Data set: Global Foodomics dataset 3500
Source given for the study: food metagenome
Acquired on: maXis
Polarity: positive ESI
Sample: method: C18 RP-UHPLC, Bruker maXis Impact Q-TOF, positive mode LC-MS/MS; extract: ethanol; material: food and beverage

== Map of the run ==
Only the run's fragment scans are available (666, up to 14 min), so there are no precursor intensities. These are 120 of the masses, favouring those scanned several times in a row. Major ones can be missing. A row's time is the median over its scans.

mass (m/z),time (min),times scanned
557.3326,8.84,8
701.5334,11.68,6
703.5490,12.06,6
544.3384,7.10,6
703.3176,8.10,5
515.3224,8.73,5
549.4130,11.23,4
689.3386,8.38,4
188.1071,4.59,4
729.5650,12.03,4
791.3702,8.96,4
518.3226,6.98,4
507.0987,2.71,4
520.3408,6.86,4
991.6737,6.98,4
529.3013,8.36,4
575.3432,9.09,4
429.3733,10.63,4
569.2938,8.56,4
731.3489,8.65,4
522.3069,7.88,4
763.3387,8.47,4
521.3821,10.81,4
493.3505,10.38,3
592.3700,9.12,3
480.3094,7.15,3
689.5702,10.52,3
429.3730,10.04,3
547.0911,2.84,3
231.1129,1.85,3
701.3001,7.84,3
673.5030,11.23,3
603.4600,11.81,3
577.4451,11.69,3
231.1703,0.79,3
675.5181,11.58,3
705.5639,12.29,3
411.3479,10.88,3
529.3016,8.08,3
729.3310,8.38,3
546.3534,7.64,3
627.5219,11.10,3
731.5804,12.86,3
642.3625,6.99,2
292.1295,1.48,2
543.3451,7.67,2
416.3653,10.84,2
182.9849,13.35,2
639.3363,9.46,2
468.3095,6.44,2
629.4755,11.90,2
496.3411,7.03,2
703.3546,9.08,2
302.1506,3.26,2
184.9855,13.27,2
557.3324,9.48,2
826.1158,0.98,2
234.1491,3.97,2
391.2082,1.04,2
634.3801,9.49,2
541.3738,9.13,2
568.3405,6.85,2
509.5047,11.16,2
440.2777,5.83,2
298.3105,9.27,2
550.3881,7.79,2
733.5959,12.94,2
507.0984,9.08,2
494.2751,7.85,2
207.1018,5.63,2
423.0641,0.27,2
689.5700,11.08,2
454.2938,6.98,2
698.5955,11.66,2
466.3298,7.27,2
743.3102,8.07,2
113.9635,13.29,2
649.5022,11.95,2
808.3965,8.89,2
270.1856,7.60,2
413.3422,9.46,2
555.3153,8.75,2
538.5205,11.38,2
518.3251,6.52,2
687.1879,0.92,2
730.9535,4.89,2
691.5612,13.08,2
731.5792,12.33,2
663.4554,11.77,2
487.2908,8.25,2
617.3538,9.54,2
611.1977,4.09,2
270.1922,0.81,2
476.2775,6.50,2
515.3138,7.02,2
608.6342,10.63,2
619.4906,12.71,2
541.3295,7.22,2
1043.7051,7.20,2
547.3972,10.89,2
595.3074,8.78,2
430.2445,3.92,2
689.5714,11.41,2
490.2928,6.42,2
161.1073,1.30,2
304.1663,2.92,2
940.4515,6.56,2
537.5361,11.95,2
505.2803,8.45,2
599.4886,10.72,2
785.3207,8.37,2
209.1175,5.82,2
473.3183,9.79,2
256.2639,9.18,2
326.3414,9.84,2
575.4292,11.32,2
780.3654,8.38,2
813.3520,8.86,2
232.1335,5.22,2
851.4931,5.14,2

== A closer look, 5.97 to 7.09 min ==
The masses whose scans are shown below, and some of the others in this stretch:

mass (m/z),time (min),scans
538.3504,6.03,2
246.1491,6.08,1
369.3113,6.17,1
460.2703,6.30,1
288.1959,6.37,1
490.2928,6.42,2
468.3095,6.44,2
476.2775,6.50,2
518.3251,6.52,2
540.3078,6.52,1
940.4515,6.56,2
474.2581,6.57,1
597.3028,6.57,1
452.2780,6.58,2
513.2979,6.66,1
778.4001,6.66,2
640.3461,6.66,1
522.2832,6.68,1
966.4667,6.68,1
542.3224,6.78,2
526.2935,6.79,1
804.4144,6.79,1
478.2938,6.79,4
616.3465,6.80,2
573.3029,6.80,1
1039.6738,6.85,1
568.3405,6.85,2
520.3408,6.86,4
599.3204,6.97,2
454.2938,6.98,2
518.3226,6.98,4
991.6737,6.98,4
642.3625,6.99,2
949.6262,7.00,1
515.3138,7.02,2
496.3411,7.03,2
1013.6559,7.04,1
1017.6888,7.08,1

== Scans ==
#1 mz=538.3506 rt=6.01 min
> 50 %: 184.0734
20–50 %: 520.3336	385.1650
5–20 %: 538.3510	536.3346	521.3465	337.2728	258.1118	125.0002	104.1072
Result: Probably LPC 18:1;O, C26H52NO8P, as [M+H]+.
Peak assignments: 538.3510 C26H53NO8P+ precursor; 337.2728 C21H37O3+; 258.1118 C15H16NO3+; 184.0734 C5H15NO4P+; 125.0002 C2H6O4P+; 104.1072 C5H14NO+

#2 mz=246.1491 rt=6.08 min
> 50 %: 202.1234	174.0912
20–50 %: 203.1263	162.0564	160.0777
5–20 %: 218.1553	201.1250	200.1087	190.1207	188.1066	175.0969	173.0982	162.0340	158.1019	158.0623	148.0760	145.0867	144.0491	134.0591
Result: Best ion formula, uncertain: C15H20NO2+. This ion alone may not settle the call.
Peak assignments: 202.1234 C13H16NO+ loss of C2H4O; 188.1066 C12H14NO+ loss of C3H6O; 174.0912 C11H12NO+ loss of C4H8O; 148.0760 C9H10NO+ loss of C6H10O

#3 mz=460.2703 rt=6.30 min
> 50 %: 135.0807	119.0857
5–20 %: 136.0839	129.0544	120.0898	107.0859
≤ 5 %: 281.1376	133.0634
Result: By mass alone: 135.0807 C9H11O+, 119.0857 C9H11+, 107.0859 C8H11+. No formula scored well. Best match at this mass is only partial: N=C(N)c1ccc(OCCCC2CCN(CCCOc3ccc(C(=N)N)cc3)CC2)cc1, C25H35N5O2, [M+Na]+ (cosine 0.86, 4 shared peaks).

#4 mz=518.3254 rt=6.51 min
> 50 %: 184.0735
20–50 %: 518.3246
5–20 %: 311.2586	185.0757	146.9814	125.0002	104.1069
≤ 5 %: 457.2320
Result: Likely formula C26H48NO7P ([M+H]+, ion C26H49NO7P+). Likely class: Glycerophospholipids.
Peak assignments: 518.3246 C26H49NO7P+ precursor; 311.2586 C19H35O3+; 184.0735 C5H15NO4P+; 125.0002 C2H6O4P+; 104.1069 C5H14NO+

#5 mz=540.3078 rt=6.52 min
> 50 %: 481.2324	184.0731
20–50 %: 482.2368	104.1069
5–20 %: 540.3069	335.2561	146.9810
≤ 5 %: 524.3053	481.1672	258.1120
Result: Appears at about the same time as scan 4, and the two masses fit one molecule, C26H48NO7P, as [M+H]+ there and [M+Na]+ here. [M+Na]+ of LPC 18:3, C26H48NO7P.
Peak assignments: 540.3069 C26H48NNaO7P+ precursor; 481.2324 C23H39NaO7P+ loss of C3H9N; 335.2561 C19H36NaO3+; 258.1120 C15H16NO3+; 146.9810 C2H5NaO4P+; 104.1069 C5H14NO+

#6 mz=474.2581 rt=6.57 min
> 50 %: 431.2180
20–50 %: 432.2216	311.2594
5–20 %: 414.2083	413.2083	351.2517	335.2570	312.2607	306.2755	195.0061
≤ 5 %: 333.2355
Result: Tentatively the lipid LPE 16:1 (C21H42NO7P, [M+Na]+).
Peak assignments: 431.2180 C19H37NaO7P+ loss of C2H5N; 413.2083 C19H35NaO6P+ loss of C2H7NO; 351.2517 C19H36NaO4+ loss of C2H6NO3P; 335.2570 C19H36NaO3+ loss of C2H6NO4P; 311.2594 C19H35O3+ loss of C2H7NNaO4P

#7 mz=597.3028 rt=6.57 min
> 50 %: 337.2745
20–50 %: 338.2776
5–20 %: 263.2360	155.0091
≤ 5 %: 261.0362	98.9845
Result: Tentatively the lipid LPI 18:2 (C27H49O12P, [M+H]+).
Peak assignments: 337.2745 C21H37O3+; 263.2360 C18H31O+; 261.0362 C6H14O9P+; 98.9845 H4O4P+

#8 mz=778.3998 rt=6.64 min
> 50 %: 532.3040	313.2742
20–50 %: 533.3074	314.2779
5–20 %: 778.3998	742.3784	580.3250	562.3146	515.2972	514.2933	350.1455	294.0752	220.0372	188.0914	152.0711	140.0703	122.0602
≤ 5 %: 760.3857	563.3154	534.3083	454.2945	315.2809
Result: By mass alone: 152.0711 C8H10NO2+, 122.0602 C7H8NO+. No formula scored well. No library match.

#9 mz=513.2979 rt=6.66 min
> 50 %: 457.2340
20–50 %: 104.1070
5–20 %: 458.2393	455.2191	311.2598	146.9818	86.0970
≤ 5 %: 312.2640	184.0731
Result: Losses from the precursor: C4H8 to 457.2340. By mass alone: 104.1070 C5H14NO+, 86.0970 C5H12N+. Often a marker: 104.1070 (choline); isomers are possible. No formula scored well. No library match.

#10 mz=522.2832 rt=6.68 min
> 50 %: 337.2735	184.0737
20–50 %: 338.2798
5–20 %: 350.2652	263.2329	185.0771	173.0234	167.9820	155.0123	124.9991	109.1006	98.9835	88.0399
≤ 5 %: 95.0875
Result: Tentatively the lipid LPS 18:2 (C24H44NO9P, [M+H]+).
Peak assignments: 337.2735 C21H37O3+ loss of C3H8NO6P; 184.0737 C5H15NO4P+; 124.9991 C2H6O4P+; 109.1006 C8H13+; 98.9835 H4O4P+; 88.0399 C3H6NO2+

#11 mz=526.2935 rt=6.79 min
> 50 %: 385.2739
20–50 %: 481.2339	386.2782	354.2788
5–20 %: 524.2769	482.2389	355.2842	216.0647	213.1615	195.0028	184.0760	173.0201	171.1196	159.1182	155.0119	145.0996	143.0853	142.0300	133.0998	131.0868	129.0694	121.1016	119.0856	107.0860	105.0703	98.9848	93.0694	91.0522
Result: Best ion formula, uncertain: C27H45NO7P+. Likely class: Glycerophospholipids.
Peak assignments: 481.2339 C25H38O7P+ loss of C2H7N; 385.2739 C25H37O3+ loss of C2H8NO4P; 355.2842 C21H39O4+ loss of C6H6NO3P; 354.2788 C24H36NO+ loss of C3H9O6P; 184.0760 C12H10NO+; 173.0201 C3H10O6P+; 143.0853 C11H11+; 129.0694 C10H9+; 121.1016 C9H13+; 119.0856 C9H11+; 107.0860 C8H11+; 105.0703 C8H9+; 98.9848 H4O4P+; 93.0694 C7H9+

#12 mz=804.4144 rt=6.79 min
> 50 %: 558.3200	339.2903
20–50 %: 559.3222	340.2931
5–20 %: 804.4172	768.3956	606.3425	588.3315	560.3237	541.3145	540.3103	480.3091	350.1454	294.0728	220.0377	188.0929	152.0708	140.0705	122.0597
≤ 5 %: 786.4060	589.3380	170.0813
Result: By mass alone: 152.0708 C8H10NO2+, 140.0705 C7H10NO2+. No formula scored well. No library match.

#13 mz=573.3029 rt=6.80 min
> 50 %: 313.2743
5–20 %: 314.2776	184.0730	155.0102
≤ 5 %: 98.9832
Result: Probably LPI 16:0, C25H49O12P, as [M+H]+.
Peak assignments: 313.2743 C19H37O3+; 155.0102 C3H8O5P+

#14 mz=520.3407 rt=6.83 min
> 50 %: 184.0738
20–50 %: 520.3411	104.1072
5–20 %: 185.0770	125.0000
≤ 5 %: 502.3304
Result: Fragments are those of a lysophosphatidylcholine. Mass fits LPC 18:2, C26H50NO7P, as [M+H]+. Double-bond position and branching are not determined.
Peak assignments: 520.3411 C26H51NO7P+ precursor; 502.3304 C26H49NO6P+ loss of H2O; 184.0738 C5H15NO4P+; 125.0000 C2H6O4P+; 104.1072 C5H14NO+

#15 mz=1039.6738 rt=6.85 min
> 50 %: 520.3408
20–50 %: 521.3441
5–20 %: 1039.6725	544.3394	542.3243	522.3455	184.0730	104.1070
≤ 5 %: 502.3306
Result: Appears at about the same time as scan 14, and the two masses fit one molecule, C26H50NO7P, as [M+H]+ there and [2M+H]+ here. So this ion is probably C52H101N2O14P2+.

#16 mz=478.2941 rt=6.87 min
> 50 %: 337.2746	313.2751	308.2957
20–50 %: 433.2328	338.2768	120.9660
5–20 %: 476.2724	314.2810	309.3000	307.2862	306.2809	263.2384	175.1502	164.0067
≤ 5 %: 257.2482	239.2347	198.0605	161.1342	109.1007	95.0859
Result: Fragments are those of a lysophosphatidylethanolamine. Mass fits LPE 18:2, C23H44NO7P, as [M+H]+.
Peak assignments: 337.2746 C21H37O3+ loss of C2H8NO4P; 313.2751 C19H37O3+ loss of C4H8NO4P; 308.2957 C20H38NO+ loss of C3H7O6P; 257.2482 C16H33O2+; 109.1007 C8H13+; 95.0859 C7H11+

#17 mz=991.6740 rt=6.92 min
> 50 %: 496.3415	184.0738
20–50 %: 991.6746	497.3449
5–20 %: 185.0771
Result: The ion is C48H101N2O14P2+. Likely class: Glycerophospholipids.
Peak assignments: 991.6746 C48H101N2O14P2+ precursor; 184.0738 C5H15NO4P+

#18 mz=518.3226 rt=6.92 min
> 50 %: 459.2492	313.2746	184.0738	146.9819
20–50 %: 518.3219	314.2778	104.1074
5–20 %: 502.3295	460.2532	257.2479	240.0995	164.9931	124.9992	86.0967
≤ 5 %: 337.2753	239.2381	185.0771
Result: The ion is C24H50NNaO7P+. Likely class: Glycerophospholipids.
Peak assignments: 459.2492 C21H41NaO7P+ loss of C3H9N; 337.2753 C21H37O3+; 313.2746 C19H37O3+; 257.2479 C16H33O2+; 239.2381 C16H31O+; 164.9931 C2H7NaO5P+; 146.9819 C2H5NaO4P+; 104.1074 C5H14NO+; 86.0967 C5H12N+

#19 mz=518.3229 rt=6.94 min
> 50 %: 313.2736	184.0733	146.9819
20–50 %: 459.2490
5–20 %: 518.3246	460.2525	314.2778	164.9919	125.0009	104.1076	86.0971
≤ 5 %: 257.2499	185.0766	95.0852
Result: The ion is C24H50NNaO7P+. Likely class: Glycerophospholipids.
Peak assignments: 518.3246 C24H50NNaO7P+ precursor; 459.2490 C21H41NaO7P+ loss of C3H9N; 313.2736 C19H37O3+; 164.9919 C2H7NaO5P+; 146.9819 C2H5NaO4P+; 104.1076 C5H14NO+; 95.0852 C7H11+; 86.0971 C5H12N+

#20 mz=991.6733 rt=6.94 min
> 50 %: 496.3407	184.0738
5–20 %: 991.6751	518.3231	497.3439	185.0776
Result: The ion is C48H101N2O14P2+. Likely class: Glycerophospholipids.
Peak assignments: 991.6751 C48H101N2O14P2+ precursor; 184.0738 C5H15NO4P+

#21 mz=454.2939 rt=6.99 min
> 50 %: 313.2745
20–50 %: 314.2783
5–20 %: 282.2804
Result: Level 3: LPE 16:0 | C21H44NO7P | [M+H]+.
Peak assignments: 313.2745 C19H37O3+ loss of C2H8NO4P; 282.2804 C18H36NO+ loss of C3H9O6P

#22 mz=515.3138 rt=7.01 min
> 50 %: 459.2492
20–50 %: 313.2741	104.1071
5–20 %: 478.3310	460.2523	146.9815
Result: Losses from the precursor: C4H8 to 459.2492. By mass alone: 104.1071 C5H14NO+. Often a marker: 104.1071 (choline); isomers are possible. No formula scored well. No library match.

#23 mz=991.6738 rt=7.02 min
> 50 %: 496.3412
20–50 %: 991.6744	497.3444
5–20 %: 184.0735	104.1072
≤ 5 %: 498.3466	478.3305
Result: The ion is C48H101N2O14P2+. Likely class: Glycerophospholipids.
Peak assignments: 991.6744 C48H101N2O14P2+ precursor; 184.0735 C5H15NO4P+; 104.1072 C5H14NO+

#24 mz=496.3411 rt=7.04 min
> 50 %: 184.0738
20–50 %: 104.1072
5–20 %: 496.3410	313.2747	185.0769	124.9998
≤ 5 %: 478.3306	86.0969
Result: lysophosphatidylcholine; LPC 16:0; C24H50NO7P; [M+H]+.
Peak assignments: 496.3410 C24H51NO7P+ precursor; 478.3306 C24H49NO6P+ loss of H2O; 313.2747 C19H37O3+ loss of C5H14NO4P; 184.0738 C5H15NO4P+; 124.9998 C2H6O4P+; 104.1072 C5H14NO+; 86.0969 C5H12N+

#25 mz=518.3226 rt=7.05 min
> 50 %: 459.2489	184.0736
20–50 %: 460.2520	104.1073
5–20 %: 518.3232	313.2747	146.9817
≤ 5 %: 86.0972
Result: Comes out with scan 24, and together they fit one molecule, C24H50NO7P, as [M+H]+ there and [M+Na]+ here. That would make the ion C24H50NNaO7P+.
Peak assignments: 459.2489 C21H41NaO7P+ loss of C3H9N; 313.2747 C19H37O3+; 146.9817 C2H5NaO4P+; 104.1073 C5H14NO+; 86.0972 C5H12N+

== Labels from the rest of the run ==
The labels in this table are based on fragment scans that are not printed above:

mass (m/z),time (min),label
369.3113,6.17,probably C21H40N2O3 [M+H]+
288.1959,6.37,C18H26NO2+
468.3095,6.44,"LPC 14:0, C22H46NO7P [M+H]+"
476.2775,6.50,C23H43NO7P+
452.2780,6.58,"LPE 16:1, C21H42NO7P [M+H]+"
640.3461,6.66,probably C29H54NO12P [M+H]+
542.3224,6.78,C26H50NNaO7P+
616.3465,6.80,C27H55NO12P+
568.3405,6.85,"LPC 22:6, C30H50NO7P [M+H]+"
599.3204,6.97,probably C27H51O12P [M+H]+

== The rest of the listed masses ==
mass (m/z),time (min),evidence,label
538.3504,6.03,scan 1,"likely LPC 18:1;O, C26H52NO8P [M+H]+"
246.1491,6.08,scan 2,tentatively C15H20NO2+
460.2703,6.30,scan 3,unknown
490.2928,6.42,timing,probably [M+Na]+ of the molecule that gives 468.3095 (LPC 14:0)
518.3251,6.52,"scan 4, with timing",probably [M+H]+ of the molecule that gives 540.3078 (LPC 18:3)
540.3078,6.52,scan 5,"LPC 18:3, C26H48NO7P [M+Na]+"
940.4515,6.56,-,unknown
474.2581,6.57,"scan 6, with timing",probably [M+Na]+ of the molecule that gives 452.2780 (LPE 16:1)
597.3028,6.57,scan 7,"tentatively LPI 18:2, C27H49O12P [M+H]+"
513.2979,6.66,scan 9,unknown
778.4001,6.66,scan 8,unknown
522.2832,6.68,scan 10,"tentatively LPS 18:2, C24H44NO9P [M+H]+"
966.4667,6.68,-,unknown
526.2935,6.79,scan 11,tentatively C27H45NO7P+
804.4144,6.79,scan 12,unknown
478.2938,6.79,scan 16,"LPE 18:2, C23H44NO7P [M+H]+"
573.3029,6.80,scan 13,"likely LPI 16:0, C25H49O12P [M+H]+"
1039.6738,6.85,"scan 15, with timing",probably [2M+H]+ of the molecule that gives 520.3408 (LPC 18:2)
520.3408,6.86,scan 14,"LPC 18:2, C26H50NO7P [M+H]+"
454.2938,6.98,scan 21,"LPE 16:0, C21H44NO7P [M+H]+"
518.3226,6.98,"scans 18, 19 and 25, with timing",probably [M+Na]+ of the molecule that gives 496.3411 (LPC 16:0)
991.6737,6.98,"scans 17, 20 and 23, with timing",probably [2M+H]+ of the molecule that gives 496.3411 (LPC 16:0)
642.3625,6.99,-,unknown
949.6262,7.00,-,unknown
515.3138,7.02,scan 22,unknown
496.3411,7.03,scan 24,"LPC 16:0, C24H50NO7P [M+H]+"
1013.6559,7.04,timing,probably [2M+Na]+ of the molecule that gives 496.3411 (LPC 16:0)
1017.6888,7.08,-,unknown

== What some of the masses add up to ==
- At 6.44 min, 2 masses probably come from one molecule, LPC 14:0 (C22H46NO7P): 468.3095 [M+H]+ and 490.2928 [M+Na]+.
- At 6.52 min, 2 masses probably come from one molecule, LPC 18:3 (C26H48NO7P): 540.3078 [M+Na]+ and 518.3251 [M+H]+.
- At 6.58 min, 2 masses probably come from one molecule, LPE 16:1 (C21H42NO7P): 452.2780 [M+H]+ and 474.2581 [M+Na]+.
- At 6.86 min, 2 masses probably come from one molecule, LPC 18:2 (C26H50NO7P): 520.3408 [M+H]+ and 1039.6738 [2M+H]+.
- At 7.03 min, 4 masses probably come from one molecule, LPC 16:0 (C24H50NO7P): 496.3411 [M+H]+, 518.3226 [M+Na]+, 991.6737 [2M+H]+ and 1013.6559 [2M+Na]+.